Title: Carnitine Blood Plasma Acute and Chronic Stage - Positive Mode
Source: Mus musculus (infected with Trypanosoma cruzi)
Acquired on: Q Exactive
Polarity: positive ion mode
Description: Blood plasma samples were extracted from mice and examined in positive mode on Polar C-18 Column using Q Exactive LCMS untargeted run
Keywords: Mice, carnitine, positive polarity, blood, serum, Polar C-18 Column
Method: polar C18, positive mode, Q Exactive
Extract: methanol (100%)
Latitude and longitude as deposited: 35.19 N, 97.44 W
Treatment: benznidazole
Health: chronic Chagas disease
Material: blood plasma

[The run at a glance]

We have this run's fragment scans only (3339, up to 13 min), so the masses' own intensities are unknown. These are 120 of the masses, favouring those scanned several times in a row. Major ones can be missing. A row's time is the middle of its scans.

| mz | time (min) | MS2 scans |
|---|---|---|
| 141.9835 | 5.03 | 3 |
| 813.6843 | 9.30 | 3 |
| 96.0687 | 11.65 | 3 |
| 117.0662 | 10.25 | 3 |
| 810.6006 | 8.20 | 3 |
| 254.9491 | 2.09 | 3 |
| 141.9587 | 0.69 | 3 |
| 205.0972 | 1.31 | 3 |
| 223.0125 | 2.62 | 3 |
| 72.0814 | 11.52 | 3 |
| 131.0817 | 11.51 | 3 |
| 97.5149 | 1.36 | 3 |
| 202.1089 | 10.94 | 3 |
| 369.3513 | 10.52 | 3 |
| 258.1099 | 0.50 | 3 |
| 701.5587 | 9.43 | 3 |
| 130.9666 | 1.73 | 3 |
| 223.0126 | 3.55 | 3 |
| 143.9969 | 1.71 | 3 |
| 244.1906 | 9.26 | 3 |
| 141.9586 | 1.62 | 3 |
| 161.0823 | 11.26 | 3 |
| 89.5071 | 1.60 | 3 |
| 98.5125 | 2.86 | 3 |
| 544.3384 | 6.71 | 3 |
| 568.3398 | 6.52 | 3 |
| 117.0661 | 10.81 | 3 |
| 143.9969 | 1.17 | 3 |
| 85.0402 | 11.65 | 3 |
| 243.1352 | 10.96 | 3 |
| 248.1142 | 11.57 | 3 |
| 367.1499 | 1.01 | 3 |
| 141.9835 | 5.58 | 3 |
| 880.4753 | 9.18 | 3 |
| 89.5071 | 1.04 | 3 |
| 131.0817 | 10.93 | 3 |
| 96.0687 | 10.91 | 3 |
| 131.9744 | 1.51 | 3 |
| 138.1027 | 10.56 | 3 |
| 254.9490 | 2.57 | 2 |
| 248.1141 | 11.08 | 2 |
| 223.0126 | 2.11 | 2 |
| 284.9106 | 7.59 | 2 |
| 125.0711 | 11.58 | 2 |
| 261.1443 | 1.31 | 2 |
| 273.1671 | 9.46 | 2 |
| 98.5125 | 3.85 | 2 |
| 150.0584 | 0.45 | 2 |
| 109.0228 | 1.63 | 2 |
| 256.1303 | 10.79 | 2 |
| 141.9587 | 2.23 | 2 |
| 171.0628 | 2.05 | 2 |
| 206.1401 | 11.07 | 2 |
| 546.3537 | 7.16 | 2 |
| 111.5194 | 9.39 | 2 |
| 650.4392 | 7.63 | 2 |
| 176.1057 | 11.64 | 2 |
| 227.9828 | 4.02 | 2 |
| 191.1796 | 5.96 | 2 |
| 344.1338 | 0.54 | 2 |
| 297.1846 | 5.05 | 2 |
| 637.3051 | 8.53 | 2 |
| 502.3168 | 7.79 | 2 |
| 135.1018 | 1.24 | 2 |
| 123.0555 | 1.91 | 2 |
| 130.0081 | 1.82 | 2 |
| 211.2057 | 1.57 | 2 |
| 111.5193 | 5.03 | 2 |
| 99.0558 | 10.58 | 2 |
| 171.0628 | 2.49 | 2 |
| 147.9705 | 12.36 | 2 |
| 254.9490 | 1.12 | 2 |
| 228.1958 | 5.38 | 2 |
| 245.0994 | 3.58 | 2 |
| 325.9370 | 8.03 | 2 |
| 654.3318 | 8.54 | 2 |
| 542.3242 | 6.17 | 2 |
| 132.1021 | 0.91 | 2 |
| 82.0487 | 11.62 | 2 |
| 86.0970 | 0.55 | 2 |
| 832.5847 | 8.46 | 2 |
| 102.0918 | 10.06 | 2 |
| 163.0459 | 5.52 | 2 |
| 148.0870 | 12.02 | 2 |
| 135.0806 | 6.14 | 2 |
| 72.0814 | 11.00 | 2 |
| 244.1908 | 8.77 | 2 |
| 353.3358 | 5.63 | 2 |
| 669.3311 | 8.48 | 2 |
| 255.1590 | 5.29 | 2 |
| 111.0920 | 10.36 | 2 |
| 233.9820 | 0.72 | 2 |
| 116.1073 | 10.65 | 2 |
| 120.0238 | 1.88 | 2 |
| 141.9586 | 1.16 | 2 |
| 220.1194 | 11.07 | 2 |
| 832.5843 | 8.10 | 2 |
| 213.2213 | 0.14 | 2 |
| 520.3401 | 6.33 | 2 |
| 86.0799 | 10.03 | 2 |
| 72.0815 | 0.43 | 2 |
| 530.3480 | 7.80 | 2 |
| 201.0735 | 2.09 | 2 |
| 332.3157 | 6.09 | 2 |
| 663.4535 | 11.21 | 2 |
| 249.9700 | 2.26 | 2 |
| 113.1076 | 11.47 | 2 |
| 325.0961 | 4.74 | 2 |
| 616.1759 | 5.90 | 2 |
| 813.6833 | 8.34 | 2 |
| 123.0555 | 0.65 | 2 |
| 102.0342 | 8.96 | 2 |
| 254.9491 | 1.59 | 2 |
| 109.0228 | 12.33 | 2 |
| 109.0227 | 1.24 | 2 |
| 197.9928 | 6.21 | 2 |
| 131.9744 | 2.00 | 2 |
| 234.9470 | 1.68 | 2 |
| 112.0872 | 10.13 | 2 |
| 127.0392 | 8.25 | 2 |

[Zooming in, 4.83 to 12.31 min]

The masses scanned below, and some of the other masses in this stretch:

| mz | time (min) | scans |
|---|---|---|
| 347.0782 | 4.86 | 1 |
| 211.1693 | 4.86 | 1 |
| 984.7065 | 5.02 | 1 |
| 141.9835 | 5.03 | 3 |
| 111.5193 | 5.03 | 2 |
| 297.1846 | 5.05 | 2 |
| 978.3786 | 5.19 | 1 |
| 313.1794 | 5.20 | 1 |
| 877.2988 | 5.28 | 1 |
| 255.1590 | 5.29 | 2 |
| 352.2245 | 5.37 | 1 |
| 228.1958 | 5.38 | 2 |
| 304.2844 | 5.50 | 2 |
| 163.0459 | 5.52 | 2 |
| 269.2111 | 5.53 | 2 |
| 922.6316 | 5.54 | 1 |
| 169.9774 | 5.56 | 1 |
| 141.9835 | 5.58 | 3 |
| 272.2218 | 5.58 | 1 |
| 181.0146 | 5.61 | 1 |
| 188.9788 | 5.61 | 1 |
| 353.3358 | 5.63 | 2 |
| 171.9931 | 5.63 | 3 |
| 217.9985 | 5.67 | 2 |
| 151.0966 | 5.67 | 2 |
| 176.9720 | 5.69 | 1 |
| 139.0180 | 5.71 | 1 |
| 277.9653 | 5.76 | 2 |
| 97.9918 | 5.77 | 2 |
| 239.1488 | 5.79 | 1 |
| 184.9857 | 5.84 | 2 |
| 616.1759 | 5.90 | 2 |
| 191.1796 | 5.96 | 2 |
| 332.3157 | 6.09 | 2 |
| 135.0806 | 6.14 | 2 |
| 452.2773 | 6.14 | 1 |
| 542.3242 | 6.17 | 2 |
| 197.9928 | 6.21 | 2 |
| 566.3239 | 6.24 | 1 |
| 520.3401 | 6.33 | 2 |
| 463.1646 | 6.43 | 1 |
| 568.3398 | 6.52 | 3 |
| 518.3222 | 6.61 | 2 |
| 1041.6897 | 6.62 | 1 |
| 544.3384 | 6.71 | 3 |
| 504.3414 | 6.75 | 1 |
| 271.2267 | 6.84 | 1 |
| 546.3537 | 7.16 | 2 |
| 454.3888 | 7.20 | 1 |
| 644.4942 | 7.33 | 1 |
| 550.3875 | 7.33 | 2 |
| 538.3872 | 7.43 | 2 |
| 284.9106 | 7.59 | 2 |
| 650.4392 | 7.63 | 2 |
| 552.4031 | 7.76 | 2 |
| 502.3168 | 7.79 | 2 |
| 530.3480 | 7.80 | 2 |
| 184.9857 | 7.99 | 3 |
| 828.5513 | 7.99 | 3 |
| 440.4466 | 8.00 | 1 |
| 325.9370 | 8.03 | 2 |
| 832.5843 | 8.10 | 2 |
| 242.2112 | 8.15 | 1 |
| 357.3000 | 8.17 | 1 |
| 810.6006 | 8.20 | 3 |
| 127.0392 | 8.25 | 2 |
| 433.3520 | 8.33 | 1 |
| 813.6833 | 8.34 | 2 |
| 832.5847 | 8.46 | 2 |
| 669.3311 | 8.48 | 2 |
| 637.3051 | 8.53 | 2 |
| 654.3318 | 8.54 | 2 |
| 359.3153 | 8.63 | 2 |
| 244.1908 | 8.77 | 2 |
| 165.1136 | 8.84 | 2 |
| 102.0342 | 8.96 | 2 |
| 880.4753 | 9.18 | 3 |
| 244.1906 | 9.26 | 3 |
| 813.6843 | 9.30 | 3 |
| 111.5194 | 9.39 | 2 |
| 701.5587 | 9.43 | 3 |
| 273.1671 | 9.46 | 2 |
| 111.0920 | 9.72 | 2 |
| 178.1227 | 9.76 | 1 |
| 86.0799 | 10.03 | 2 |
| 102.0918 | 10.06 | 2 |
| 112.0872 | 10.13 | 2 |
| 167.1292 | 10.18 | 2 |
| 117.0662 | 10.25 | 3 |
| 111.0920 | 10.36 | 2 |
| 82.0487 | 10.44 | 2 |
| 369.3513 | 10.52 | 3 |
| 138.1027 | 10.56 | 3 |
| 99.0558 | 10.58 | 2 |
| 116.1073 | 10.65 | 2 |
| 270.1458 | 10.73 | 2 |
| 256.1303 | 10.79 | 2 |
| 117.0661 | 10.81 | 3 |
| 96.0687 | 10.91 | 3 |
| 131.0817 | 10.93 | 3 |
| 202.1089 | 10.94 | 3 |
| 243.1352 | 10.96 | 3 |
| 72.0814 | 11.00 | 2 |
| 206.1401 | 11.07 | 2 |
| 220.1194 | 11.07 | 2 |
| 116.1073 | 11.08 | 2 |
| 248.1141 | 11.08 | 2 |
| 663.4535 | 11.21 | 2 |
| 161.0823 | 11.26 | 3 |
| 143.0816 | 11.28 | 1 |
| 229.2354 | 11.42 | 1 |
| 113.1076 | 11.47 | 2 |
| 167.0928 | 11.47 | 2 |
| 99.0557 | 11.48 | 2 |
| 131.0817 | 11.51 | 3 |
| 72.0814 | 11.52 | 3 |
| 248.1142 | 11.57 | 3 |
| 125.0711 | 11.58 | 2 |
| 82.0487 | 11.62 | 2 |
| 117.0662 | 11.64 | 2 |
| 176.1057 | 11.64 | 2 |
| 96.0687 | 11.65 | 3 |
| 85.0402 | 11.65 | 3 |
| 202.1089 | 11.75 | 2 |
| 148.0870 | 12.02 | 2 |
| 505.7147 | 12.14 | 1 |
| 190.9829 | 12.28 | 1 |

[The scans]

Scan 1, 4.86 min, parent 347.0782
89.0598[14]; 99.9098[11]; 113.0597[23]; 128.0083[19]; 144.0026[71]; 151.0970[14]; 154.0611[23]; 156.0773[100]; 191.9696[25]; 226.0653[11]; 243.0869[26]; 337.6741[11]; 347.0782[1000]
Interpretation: Likely formula C13H16N4O4S ([M+Na]+, ion C13H16N4NaO4S+). Confidence 0.93. Class: Benzene and substituted derivatives. Another ion of the same compound would help confirm this.
Fragment ions:
  89.0598 C4H9O2+
  113.0597 C6H9O2+
  154.0611 C6H8N3O2+
  156.0773 C6H10N3O2+
  226.0653 C9H12N3O2S+
  243.0869 C10H12N4NaO2+
  347.0782 precursor

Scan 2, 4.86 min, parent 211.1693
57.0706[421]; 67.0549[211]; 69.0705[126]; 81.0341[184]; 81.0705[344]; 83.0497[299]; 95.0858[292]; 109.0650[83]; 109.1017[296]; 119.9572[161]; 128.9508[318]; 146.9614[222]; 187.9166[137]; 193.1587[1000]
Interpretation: The ion is C13H23O2+. Confidence 0.99.
Fragment ions:
  57.0706 C4H9+
  67.0549 C5H7+
  69.0705 C5H9+
  81.0341 C5H5O+
  81.0705 C6H9+
  83.0497 C5H7O+
  95.0858 C7H11+
  109.0650 C7H9O+
  109.1017 C8H13+
  193.1587 C13H21O+ loss of H2O

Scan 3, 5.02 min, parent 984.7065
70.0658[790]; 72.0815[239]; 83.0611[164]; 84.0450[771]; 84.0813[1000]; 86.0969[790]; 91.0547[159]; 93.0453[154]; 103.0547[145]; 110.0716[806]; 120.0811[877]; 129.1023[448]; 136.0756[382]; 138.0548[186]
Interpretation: Low-mass fragments fit 120.0811 C8H10N+, 110.0716 C5H8N3+, 103.0547 C8H7+, 93.0453 C5H5N2+, 91.0547 C7H7+, 86.0969 C5H12N+, 84.0813 C5H10N+, 84.0450 C4H6NO+, 83.0611 C4H7N2+, 72.0815 C4H10N+, 70.0658 C4H8N+. Commonly read as 120.0811 (phenylalanine immonium), 110.0716 (histidine immonium), 91.0547 (benzyl or tropylium), though other structures fit.

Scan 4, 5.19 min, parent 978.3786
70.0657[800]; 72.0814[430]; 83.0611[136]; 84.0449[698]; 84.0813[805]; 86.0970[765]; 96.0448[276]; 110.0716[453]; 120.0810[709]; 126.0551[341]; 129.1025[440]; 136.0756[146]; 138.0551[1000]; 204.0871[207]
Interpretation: Low-mass fragments fit 129.1025 C6H13N2O+, 126.0551 C6H8NO2+, 120.0810 C8H10N+, 110.0716 C5H8N3+, 96.0448 C5H6NO+, 86.0970 C5H12N+, 84.0813 C5H10N+, 84.0449 C4H6NO+, 83.0611 C4H7N2+, 72.0814 C4H10N+, 70.0657 C4H8N+. Commonly read as 120.0810 (phenylalanine immonium), 110.0716 (histidine immonium), 86.0970 (leucine or isoleucine immonium), though other structures fit.

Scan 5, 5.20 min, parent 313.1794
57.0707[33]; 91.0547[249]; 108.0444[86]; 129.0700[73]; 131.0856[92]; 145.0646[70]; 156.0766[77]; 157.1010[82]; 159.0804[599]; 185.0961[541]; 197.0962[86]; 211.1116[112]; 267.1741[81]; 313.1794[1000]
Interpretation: The ion is C20H25O3+. Confidence 1.00.
Fragment ions:
  57.0707 C4H9+
  91.0547 C7H7+
  129.0700 C10H9+
  131.0856 C10H11+
  145.0646 C10H9O+
  157.1010 C12H13+
  159.0804 C11H11O+
  185.0961 C13H13O+
  197.0962 C14H13O+
  211.1116 C15H15O+
  267.1741 C19H23O+ loss of CH2O2
  313.1794 precursor

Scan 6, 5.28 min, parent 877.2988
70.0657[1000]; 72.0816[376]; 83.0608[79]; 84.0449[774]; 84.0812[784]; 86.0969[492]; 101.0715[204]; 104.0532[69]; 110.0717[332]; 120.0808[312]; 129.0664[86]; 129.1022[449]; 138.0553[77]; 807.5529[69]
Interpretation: Low-mass fragments fit 138.0553 C7H8NO2+, 129.0664 C5H9N2O2+, 120.0808 C8H10N+, 110.0717 C5H8N3+, 101.0715 C4H9N2O+, 86.0969 C5H12N+, 84.0812 C5H10N+, 84.0449 C4H6NO+, 83.0608 C4H7N2+, 72.0816 C4H10N+, 70.0657 C4H8N+. Commonly read as 120.0808 (phenylalanine immonium), 110.0717 (histidine immonium), 84.0812 (lysine or pipecolate immonium), though other structures fit.

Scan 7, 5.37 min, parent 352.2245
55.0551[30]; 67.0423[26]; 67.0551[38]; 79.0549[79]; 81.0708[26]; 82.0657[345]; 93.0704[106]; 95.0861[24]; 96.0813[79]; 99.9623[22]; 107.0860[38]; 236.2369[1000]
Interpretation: The ion is C16H35NO5P+.

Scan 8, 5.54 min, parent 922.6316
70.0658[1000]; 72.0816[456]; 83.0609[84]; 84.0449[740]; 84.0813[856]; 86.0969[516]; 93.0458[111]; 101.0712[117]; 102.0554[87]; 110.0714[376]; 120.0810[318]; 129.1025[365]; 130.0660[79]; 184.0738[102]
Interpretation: Low-mass fragments fit 130.0660 C9H8N+, 129.1025 C6H13N2O+, 120.0810 C8H10N+, 110.0714 C5H8N3+, 102.0554 C4H8NO2+, 101.0712 C4H9N2O+, 86.0969 C5H12N+, 84.0813 C5H10N+, 84.0449 C4H6NO+, 83.0609 C4H7N2+, 72.0816 C4H10N+, 70.0658 C4H8N+. Commonly read as 120.0810 (phenylalanine immonium), 110.0714 (histidine immonium), 84.0813 (lysine or pipecolate immonium), though other structures fit.

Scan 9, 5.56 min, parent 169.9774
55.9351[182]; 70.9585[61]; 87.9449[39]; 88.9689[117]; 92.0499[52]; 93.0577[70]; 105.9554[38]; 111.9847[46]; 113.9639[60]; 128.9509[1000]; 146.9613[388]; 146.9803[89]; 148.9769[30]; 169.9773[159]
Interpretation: Reads as inorganic or metal-containing ion. Confidence 0.80.

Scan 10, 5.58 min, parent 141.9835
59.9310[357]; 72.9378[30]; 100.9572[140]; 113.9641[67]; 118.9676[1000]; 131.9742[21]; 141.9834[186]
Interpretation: Reads as inorganic or metal-containing ion. Confidence 0.80.

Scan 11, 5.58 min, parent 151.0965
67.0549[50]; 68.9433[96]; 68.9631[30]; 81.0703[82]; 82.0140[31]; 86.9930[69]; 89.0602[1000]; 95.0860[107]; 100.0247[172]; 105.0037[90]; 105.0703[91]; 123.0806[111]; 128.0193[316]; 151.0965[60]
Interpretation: Likely Triethylene glycol, OCCOCCOCCO (C6H14O4, [M+H]+). Confidence 0.77. Class: Organooxygen compounds.
Fragment ions:
  67.0549 C5H7+
  89.0602 C4H9O2+ (*CCOCCO)
  151.0965 precursor
Structure candidates for C6H14O4 [M+H]+, most likely first:
  Triethylene glycol, OCCOCCOCCO (77%)
  other (23%)

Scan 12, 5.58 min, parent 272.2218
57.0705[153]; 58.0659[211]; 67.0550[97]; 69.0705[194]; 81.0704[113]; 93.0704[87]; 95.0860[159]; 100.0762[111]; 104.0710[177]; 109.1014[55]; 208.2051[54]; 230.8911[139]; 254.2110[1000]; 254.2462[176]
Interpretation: Likely formula C15H29NO3 ([M+H]+, ion C15H30NO3+).

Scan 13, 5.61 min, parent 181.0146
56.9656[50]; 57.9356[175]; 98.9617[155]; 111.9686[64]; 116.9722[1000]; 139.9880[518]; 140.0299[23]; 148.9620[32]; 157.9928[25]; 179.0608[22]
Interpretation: Reads as inorganic or metal-containing ion. Confidence 0.80.

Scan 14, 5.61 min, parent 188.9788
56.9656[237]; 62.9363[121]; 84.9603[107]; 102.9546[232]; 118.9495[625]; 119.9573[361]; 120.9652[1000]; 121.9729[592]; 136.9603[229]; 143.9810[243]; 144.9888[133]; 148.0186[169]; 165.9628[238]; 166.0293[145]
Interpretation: Reads as inorganic or metal-containing ion. Confidence 0.80.

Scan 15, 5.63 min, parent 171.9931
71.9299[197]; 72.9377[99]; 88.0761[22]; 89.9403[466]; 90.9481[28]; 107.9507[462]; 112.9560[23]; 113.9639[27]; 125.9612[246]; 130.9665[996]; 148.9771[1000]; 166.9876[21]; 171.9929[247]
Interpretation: Reads as inorganic or metal-containing ion. Confidence 0.80.

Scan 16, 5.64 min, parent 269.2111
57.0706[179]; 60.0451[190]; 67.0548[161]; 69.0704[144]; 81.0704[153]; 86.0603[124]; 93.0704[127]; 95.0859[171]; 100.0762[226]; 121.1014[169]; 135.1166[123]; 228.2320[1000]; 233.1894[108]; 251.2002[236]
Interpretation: The ion is C16H29O3+.

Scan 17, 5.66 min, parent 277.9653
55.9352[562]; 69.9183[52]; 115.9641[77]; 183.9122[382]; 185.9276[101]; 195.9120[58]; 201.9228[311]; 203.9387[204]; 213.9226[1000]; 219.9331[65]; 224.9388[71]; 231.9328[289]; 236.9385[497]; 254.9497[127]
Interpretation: Reads as inorganic or metal-containing ion. Confidence 0.80.

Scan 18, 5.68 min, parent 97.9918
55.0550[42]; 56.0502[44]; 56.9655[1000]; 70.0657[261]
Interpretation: Reads as inorganic or metal-containing ion. Confidence 0.80.

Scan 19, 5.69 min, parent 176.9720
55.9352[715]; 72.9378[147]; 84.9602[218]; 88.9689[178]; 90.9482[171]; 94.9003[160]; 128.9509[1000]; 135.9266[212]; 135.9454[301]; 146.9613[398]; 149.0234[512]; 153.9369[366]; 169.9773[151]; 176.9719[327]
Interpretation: Reads as inorganic or metal-containing ion. Confidence 0.80.

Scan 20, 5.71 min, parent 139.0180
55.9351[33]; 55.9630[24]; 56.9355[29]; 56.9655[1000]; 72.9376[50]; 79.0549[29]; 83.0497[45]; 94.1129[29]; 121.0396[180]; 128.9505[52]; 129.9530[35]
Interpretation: Probably not a sample metabolite as such: calcium adduct ion, CaC4H7N2O+. Confidence 0.92.

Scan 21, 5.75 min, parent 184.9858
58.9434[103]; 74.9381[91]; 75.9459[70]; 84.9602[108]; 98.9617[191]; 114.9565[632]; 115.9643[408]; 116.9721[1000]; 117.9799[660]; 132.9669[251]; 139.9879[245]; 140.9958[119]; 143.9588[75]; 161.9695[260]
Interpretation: Reads as inorganic or metal-containing ion. Confidence 0.80.

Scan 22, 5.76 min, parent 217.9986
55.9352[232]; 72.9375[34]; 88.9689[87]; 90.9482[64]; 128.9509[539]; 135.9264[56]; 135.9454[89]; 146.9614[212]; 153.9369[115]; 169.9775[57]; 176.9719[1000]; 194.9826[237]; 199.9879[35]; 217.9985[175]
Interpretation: Reads as inorganic or metal-containing ion. Confidence 0.80.

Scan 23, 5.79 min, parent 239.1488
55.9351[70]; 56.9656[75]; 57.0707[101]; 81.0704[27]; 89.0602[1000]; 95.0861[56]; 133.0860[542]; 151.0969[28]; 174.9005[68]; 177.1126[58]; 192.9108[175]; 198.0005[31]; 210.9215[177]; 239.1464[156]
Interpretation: Likely pentaethylene glycol, OCCOCCOCCOCCOCCO (C10H22O6, [M+H]+). Confidence 0.89.
Fragment ions:
  57.0707 C4H9+
  89.0602 C4H9O2+ (*CCOCCO)
  95.0861 C7H11+
  133.0860 C6H13O3+ (*CCOCCOCCO)
  177.1126 C8H17O4+ (*CCOCCOCCOCCO)
Structure candidates for C10H22O6 [M+H]+, most likely first:
  pentaethylene glycol, OCCOCCOCCOCCOCCO (89%)
  other (11%)

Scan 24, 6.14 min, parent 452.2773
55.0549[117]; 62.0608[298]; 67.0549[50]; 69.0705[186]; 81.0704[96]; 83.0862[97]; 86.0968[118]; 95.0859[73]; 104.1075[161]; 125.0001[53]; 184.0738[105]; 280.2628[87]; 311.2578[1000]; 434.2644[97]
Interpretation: The ion is C21H43NO7P+. Confidence 1.00. Class: Glycerophospholipids.
Fragment ions:
  55.0549 C4H7+
  62.0608 C2H8NO+
  67.0549 C5H7+
  69.0705 C5H9+
  81.0704 C6H9+
  83.0862 C6H11+
  86.0968 C5H12N+
  95.0859 C7H11+
  104.1075 C5H14NO+
  125.0001 C2H6O4P+
  184.0738 C5H15NO4P+
  311.2578 C19H35O3+

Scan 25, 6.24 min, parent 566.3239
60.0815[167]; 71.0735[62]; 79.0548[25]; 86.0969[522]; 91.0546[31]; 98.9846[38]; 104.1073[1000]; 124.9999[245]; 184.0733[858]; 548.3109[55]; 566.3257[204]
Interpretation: Tentative composition C30H49NO7P+. Confidence 0.51.
Fragment ions:
  60.0815 C3H10N+
  86.0969 C5H12N+
  104.1073 C5H14NO+
  124.9999 C2H6O4P+
  184.0733 C5H15NO4P+
  566.3257 precursor

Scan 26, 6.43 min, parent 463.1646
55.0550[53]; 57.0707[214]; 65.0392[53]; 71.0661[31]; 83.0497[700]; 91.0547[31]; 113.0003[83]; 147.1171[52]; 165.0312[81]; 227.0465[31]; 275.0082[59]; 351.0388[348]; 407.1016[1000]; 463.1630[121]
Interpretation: Likely formula C20H32O8P2 ([M+H]+, ion C20H33O8P2+). Confidence 0.74.
Fragment ions:
  55.0550 C4H7+
  57.0707 C4H9+
  65.0392 C5H5+
  83.0497 C5H7O+
  113.0003 CH6O4P+
  147.1171 C11H15+
  165.0312 C5H10O4P+
  275.0082 C6H13O8P2+
  407.1016 C16H25O8P2+ loss of C4H8
  463.1630 precursor
Structure candidates for C20H32O8P2 [M+H]+, most likely first:
  COP1(=O)OCC2(CO1)COP(=O)(Oc1ccc(C(C)(C)C)cc1C(C)(C)C)OC2 (in silico) (16%)
  other (84%)

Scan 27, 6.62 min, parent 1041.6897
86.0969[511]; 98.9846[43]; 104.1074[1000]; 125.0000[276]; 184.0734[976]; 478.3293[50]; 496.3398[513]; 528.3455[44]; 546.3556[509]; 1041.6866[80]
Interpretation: Low-mass fragments fit 104.1074 C5H14NO+, 86.0969 C5H12N+. Commonly read as 104.1074 (choline), though other structures fit.

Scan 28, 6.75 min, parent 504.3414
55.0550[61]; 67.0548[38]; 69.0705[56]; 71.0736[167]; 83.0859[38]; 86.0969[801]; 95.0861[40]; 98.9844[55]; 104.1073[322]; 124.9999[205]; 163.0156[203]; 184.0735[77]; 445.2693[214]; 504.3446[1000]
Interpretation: Tentatively the lipid LPC O-16:0 (C24H52NO6P, [M+Na]+). A better scan would help confirm this. Confidence 0.54.
Fragment ions:
  55.0550 C4H7+
  67.0548 C5H7+
  69.0705 C5H9+
  83.0859 C6H11+
  86.0969 C5H12N+
  95.0861 C7H11+
  104.1073 C5H14NO+
  445.2693 C21H43NaO6P+ loss of C3H9N
  504.3446 precursor

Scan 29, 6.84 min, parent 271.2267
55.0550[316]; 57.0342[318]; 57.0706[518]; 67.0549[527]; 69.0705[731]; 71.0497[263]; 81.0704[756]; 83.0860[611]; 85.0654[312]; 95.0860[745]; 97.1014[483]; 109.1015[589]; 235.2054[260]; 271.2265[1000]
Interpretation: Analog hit: FA 18:2;O | [M+H]+ | delta -26.0157 | -C2H2. So [M+H]+ of C16H30O3. Suggests C2H2 fewer. The link is tentative.
Fragment ions:
  55.0550 C4H7+
  57.0342 C3H5O+
  57.0706 C4H9+
  67.0549 C5H7+
  69.0705 C5H9+
  71.0497 C4H7O+
  81.0704 C6H9+
  83.0860 C6H11+
  85.0654 C5H9O+
  95.0860 C7H11+
  97.1014 C7H13+
  109.1015 C8H13+
  235.2054 C16H27O+ loss of 2 H2O
  271.2265 precursor

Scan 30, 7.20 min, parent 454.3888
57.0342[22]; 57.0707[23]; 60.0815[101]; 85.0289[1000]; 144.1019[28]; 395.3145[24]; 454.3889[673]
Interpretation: Lipid: CAR 20:1 (C27H51NO4, [M+H]+).
Fragment ions:
  60.0815 C3H10N+
  85.0289 C4H5O2+
  454.3889 precursor

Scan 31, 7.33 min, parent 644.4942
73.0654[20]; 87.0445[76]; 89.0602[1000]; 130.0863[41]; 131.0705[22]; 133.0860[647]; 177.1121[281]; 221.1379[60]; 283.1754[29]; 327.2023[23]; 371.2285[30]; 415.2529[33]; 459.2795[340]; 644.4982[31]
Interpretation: Likely formula C32H66O11 ([M+NH4]+, ion C32H70NO11+). Confidence 0.90.
Fragment ions:
  87.0445 C4H7O2+
  89.0602 C4H9O2+
  133.0860 C6H13O3+
  177.1121 C8H17O4+
  459.2795 C20H43O11+
  644.4982 precursor
Structure candidates for C32H66O11 [M+NH4]+, most likely first:
  CCCCCCCCCCCCOCCOCCOCCOCCOCCOCCOCCOCCOCCOCCO (37%)
  CC(C)CC(C)CC(CC(C)C)OCCOCCOCCOCCOCCOCCOCCOCCOCCOCCO (6%)
  CCCCCCCCCCC(C)OCCOCCOCCOCCOCCOCCOCCOCCOCCOCCO (in silico) (4%)
  other (53%)

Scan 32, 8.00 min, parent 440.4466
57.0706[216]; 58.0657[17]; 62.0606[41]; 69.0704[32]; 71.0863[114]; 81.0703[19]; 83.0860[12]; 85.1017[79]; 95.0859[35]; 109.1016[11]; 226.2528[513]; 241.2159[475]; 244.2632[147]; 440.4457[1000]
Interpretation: Likely formula C28H57NO2 ([M+H]+, ion C28H58NO2+). Confidence 0.99. Class: Fatty Acyls.
Fragment ions:
  57.0706 C4H9+
  62.0606 C2H8NO+
  69.0704 C5H9+
  71.0863 C5H11+
  85.1017 C6H13+
  95.0859 C7H11+
  226.2528 C15H32N+
  241.2159 C15H29O2+
  244.2632 C15H34NO+
  440.4457 precursor

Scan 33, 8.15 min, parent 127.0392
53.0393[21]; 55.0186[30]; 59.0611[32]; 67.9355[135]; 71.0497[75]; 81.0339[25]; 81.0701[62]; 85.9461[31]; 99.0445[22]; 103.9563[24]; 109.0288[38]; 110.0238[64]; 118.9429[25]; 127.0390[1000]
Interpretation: The ion is C6H7O3+. A better scan would help confirm this.

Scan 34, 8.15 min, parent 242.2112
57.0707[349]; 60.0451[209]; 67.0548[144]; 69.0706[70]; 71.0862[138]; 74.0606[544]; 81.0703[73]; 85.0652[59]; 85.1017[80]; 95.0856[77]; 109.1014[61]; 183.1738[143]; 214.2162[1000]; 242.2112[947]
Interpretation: The ion is C14H28NO2+. Confidence 0.97.
Fragment ions:
  57.0707 C4H9+
  60.0451 C2H6NO+
  67.0548 C5H7+
  69.0706 C5H9+
  71.0862 C5H11+
  74.0606 C3H8NO+
  81.0703 C6H9+
  85.0652 C5H9O+
  85.1017 C6H13+
  95.0856 C7H11+
  109.1014 C8H13+
  242.2112 precursor

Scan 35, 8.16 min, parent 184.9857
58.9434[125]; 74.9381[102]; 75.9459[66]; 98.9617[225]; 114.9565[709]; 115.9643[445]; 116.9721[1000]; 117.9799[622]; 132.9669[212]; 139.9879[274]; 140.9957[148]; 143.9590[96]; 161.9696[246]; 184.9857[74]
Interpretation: Reads as inorganic or metal-containing ion. Confidence 0.80.

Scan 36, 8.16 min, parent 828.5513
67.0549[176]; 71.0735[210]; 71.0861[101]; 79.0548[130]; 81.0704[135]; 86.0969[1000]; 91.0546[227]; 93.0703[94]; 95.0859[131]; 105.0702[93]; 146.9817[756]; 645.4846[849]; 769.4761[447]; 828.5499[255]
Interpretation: Likely formula C46H80NO8P ([M+Na]+, ion C46H80NNaO8P+). Confidence 0.82. Class: Glycerophospholipids.
Fragment ions:
  67.0549 C5H7+
  71.0861 C5H11+
  79.0548 C6H7+
  81.0704 C6H9+
  86.0969 C5H12N+
  91.0546 C7H7+
  93.0703 C7H9+
  95.0859 C7H11+
  105.0702 C8H9+
  146.9817 C2H5NaO4P+
  828.5499 precursor

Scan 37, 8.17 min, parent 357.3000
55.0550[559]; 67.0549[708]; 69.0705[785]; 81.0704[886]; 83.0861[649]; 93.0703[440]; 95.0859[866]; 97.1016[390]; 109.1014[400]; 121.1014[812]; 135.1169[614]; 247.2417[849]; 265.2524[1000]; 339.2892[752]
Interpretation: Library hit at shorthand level: MG 18:1 | C21H40O4 | [M+H]+. Belongs to monoacylglycerol.
Fragment ions:
  55.0550 C4H7+
  67.0549 C5H7+
  69.0705 C5H9+
  81.0704 C6H9+
  83.0861 C6H11+
  93.0703 C7H9+
  95.0859 C7H11+
  97.1016 C7H13+
  109.1014 C8H13+
  121.1014 C9H13+
  135.1169 C10H15+
  247.2417 C18H31+
  265.2524 C18H33O+ loss of C3H8O3
  339.2892 C21H39O3+ loss of H2O

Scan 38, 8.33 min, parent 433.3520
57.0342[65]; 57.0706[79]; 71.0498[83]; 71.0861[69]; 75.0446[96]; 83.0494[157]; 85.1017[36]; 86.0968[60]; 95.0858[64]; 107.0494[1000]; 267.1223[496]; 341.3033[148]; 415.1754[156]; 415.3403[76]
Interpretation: Likely formula C24H48O6 ([M+H]+, ion C24H49O6+). Confidence 0.97. Class: Glycerolipids.
Fragment ions:
  57.0342 C3H5O+
  57.0706 C4H9+
  71.0498 C4H7O+
  71.0861 C5H11+
  75.0446 C3H7O2+
  83.0494 C5H7O+
  95.0858 C7H11+
  107.0494 C7H7O+
Structure candidates for C24H48O6 [M+H]+, most likely first:
  3-(2,3-Dihydroxypropoxy)-2-hydroxypropyl stearate, CCCCCCCCCCCCCCCCCC(=O)OCC(O)COCC(O)CO (47%)
  CCCCCCCCCCCCCCCCCC(=O)OC(CO)COCC(O)CO (7%)
  [2-(2,3-dihydroxypropoxy)-3-hydroxypropyl] octadecanoate, CCCCCCCCCCCCCCCCCC(=O)OCC(CO)OCC(O)CO (5%)
  CC(C)CCCCCCCCCCCCCCC(=O)OCC(O)COCC(O)CO (4%)
  other (37%)

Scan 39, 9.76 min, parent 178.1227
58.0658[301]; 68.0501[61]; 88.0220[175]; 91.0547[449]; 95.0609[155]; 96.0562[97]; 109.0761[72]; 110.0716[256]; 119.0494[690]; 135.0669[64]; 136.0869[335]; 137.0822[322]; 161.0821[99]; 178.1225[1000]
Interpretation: Tentative composition C11H16NO+. The call may need more than this one scan.

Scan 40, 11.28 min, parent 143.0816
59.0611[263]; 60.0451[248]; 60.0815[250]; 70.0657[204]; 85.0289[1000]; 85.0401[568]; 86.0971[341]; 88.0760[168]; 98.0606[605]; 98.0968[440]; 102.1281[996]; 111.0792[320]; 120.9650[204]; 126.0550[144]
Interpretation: The ion is C6H11N2O2+. Confidence 0.98.
Fragment ions:
  59.0611 C2H7N2+ loss of C4H4O2
  60.0451 C2H6NO+ loss of C4H5NO
  60.0815 C3H10N+ loss of C3HNO2
  70.0657 C4H8N+ loss of C2H3NO2
  85.0289 C4H5O2+ loss of C2H6N2
  85.0401 C3H5N2O+ loss of C3H6O
  88.0760 C4H10NO+ loss of C2HNO
  98.0606 C5H8NO+ loss of CH3NO
  126.0550 C6H8NO2+ loss of NH3

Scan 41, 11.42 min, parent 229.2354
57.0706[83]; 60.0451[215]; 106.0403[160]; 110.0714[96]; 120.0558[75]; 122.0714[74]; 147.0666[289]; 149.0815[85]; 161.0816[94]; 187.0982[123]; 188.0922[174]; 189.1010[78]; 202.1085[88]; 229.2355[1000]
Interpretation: Tentative composition C14H30NO+. The selected precursor is its M+1 isotope peak.

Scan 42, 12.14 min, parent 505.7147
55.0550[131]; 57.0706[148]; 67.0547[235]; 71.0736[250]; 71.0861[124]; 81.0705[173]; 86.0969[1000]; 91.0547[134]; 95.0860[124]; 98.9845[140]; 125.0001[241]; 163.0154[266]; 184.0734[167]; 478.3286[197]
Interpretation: Low-mass fragments fit 95.0860 C7H11+, 91.0547 C7H7+, 86.0969 C5H12N+, 81.0705 C6H9+, 71.0861 C5H11+, 67.0547 C5H7+, 57.0706 C4H9+, 55.0550 C4H7+.

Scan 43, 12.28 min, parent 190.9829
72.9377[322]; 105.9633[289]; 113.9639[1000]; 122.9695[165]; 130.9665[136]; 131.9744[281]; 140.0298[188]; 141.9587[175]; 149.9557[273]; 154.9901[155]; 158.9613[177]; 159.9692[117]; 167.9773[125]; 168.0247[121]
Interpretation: Reads as inorganic or metal-containing ion. Confidence 0.80.

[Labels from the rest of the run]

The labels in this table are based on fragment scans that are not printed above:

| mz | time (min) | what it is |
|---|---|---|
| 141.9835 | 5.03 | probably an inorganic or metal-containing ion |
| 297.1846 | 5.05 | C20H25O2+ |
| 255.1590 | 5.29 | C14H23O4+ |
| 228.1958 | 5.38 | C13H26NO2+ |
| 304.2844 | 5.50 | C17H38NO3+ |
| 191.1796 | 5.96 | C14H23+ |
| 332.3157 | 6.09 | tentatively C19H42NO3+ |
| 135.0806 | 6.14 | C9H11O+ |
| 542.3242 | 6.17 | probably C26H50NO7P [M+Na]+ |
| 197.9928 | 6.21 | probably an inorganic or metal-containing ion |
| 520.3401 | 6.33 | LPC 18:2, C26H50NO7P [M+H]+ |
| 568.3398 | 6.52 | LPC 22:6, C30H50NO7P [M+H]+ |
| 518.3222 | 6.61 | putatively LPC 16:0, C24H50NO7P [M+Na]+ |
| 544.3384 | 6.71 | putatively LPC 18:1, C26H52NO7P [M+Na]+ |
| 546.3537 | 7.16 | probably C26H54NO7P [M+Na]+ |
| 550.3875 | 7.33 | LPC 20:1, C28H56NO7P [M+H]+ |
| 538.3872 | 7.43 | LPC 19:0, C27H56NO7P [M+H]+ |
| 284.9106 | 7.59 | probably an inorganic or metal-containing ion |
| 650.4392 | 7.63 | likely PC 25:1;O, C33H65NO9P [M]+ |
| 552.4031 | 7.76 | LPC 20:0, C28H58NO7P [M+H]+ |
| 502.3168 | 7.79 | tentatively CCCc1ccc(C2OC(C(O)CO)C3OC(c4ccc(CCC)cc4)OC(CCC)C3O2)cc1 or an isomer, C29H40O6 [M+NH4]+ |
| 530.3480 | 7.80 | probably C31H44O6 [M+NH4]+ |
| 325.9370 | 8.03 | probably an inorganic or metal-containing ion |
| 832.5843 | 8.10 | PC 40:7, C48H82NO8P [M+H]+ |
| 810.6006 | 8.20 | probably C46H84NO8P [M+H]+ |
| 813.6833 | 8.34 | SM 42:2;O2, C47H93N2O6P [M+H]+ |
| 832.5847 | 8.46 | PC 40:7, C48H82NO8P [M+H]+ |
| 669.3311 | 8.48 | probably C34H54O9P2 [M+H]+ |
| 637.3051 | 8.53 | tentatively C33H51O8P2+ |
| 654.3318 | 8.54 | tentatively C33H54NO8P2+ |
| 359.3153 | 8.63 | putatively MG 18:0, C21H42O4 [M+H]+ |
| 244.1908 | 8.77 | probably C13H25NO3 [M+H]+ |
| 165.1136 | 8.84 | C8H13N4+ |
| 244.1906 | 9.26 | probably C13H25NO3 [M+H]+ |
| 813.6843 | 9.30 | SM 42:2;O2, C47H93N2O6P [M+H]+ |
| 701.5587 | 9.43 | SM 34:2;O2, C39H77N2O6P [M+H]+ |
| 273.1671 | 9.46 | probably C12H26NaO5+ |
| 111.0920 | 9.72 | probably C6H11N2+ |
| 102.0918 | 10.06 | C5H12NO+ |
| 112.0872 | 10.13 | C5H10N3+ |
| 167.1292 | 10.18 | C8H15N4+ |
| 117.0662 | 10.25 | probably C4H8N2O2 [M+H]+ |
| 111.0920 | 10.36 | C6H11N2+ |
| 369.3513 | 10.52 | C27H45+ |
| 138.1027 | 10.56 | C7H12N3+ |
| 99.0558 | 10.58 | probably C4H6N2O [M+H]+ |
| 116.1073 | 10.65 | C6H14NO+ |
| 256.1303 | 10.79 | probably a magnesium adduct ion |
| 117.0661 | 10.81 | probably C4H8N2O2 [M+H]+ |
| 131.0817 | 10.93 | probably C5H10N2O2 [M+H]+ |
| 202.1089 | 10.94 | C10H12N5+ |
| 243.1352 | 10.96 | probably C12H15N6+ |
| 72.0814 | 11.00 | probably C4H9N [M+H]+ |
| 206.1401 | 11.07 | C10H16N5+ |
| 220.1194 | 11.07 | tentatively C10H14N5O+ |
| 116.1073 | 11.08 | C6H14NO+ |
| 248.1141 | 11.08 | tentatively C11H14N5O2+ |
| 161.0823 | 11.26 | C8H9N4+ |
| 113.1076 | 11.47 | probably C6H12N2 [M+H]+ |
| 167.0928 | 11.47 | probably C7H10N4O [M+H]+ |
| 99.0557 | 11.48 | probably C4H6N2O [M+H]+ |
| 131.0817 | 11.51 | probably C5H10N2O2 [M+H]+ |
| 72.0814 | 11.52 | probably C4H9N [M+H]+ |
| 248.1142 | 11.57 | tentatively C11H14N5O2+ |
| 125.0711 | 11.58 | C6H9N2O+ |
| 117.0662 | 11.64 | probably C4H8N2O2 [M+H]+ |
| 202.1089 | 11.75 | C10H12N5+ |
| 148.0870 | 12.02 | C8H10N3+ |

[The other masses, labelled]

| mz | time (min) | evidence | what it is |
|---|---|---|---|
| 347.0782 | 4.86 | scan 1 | probably C13H16N4O4S [M+Na]+ |
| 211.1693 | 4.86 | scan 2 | C13H23O2+ |
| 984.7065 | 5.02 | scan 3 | unassigned |
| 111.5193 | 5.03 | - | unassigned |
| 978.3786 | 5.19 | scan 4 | unassigned |
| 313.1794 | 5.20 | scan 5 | C20H25O3+ |
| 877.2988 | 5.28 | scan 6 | unassigned |
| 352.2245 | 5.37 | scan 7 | probably C16H35NO5P+ |
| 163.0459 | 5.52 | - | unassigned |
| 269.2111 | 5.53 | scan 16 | probably C16H29O3+ |
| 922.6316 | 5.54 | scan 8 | unassigned |
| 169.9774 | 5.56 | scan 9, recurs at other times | probably an inorganic or metal-containing ion (perhaps background, or a peak's tail) |
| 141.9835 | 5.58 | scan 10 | probably an inorganic or metal-containing ion |
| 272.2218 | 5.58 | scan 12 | probably C15H29NO3 [M+H]+ |
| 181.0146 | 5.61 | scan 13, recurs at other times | probably an inorganic or metal-containing ion (perhaps background, or a peak's tail) |
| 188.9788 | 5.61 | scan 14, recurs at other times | probably an inorganic or metal-containing ion (perhaps background, or a peak's tail) |
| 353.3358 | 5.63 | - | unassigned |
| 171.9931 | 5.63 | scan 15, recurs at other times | probably an inorganic or metal-containing ion (perhaps background, or a peak's tail) |
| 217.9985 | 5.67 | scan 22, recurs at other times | probably an inorganic or metal-containing ion (perhaps background, or a peak's tail) |
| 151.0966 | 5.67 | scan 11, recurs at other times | likely Triethylene glycol, C6H14O4 [M+H]+, usually a lab contaminant (perhaps background, or a peak's tail) |
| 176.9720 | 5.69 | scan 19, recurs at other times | probably an inorganic or metal-containing ion (perhaps background, or a peak's tail) |
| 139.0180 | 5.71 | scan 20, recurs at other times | probably a calcium adduct ion (perhaps background, or a peak's tail) |
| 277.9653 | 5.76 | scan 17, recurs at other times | probably an inorganic or metal-containing ion (perhaps background, or a peak's tail) |
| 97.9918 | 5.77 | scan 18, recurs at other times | probably an inorganic or metal-containing ion (perhaps background, or a peak's tail) |
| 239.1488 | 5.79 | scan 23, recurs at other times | likely pentaethylene glycol, C10H22O6 [M+H]+, usually a lab contaminant (perhaps background, or a peak's tail) |
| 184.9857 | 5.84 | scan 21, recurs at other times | probably an inorganic or metal-containing ion (perhaps background, or a peak's tail) |
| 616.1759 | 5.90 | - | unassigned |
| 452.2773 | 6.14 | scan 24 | C21H43NO7P+ |
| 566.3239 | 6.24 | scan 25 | tentatively C30H49NO7P+ |
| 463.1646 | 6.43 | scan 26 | probably C20H32O8P2 [M+H]+ |
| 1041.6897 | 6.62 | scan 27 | unassigned |
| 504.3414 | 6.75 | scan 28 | tentatively LPC O-16:0, C24H52NO6P [M+Na]+ |
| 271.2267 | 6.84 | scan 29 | probably C16H30O3 [M+H]+ |
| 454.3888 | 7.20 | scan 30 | CAR 20:1, C27H51NO4 [M+H]+ |
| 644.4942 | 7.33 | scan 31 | probably C32H66O11 [M+NH4]+, in a PEG-type series, so probably a contaminant |
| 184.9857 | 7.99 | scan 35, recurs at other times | probably an inorganic or metal-containing ion (perhaps background, or a peak's tail) |
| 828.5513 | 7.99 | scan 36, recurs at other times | probably C46H80NO8P [M+Na]+ (perhaps background, or a peak's tail) |
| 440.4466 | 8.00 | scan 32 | probably C28H57NO2 [M+H]+ |
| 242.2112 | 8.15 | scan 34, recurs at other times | C14H28NO2+ (perhaps background, or a peak's tail) |
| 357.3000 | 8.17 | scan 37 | putatively MG 18:1, C21H40O4 [M+H]+ |
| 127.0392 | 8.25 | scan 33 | probably C6H7O3+ |
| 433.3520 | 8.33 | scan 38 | probably C24H48O6 [M+H]+ |
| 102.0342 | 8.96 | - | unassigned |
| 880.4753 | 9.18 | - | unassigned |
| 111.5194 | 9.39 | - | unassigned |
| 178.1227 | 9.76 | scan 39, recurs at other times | tentatively C11H16NO+ (perhaps background, or a peak's tail) |
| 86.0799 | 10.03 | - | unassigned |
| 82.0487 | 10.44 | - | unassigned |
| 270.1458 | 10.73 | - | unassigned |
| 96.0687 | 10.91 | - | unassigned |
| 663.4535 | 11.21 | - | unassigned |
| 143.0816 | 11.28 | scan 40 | C6H11N2O2+ |
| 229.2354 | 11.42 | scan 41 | perhaps an isotope peak of C14H30NO+ |
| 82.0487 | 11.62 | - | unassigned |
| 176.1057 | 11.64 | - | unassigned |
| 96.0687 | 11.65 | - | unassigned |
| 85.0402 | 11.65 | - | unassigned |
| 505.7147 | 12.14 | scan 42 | unassigned |
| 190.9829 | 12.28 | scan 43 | probably an inorganic or metal-containing ion |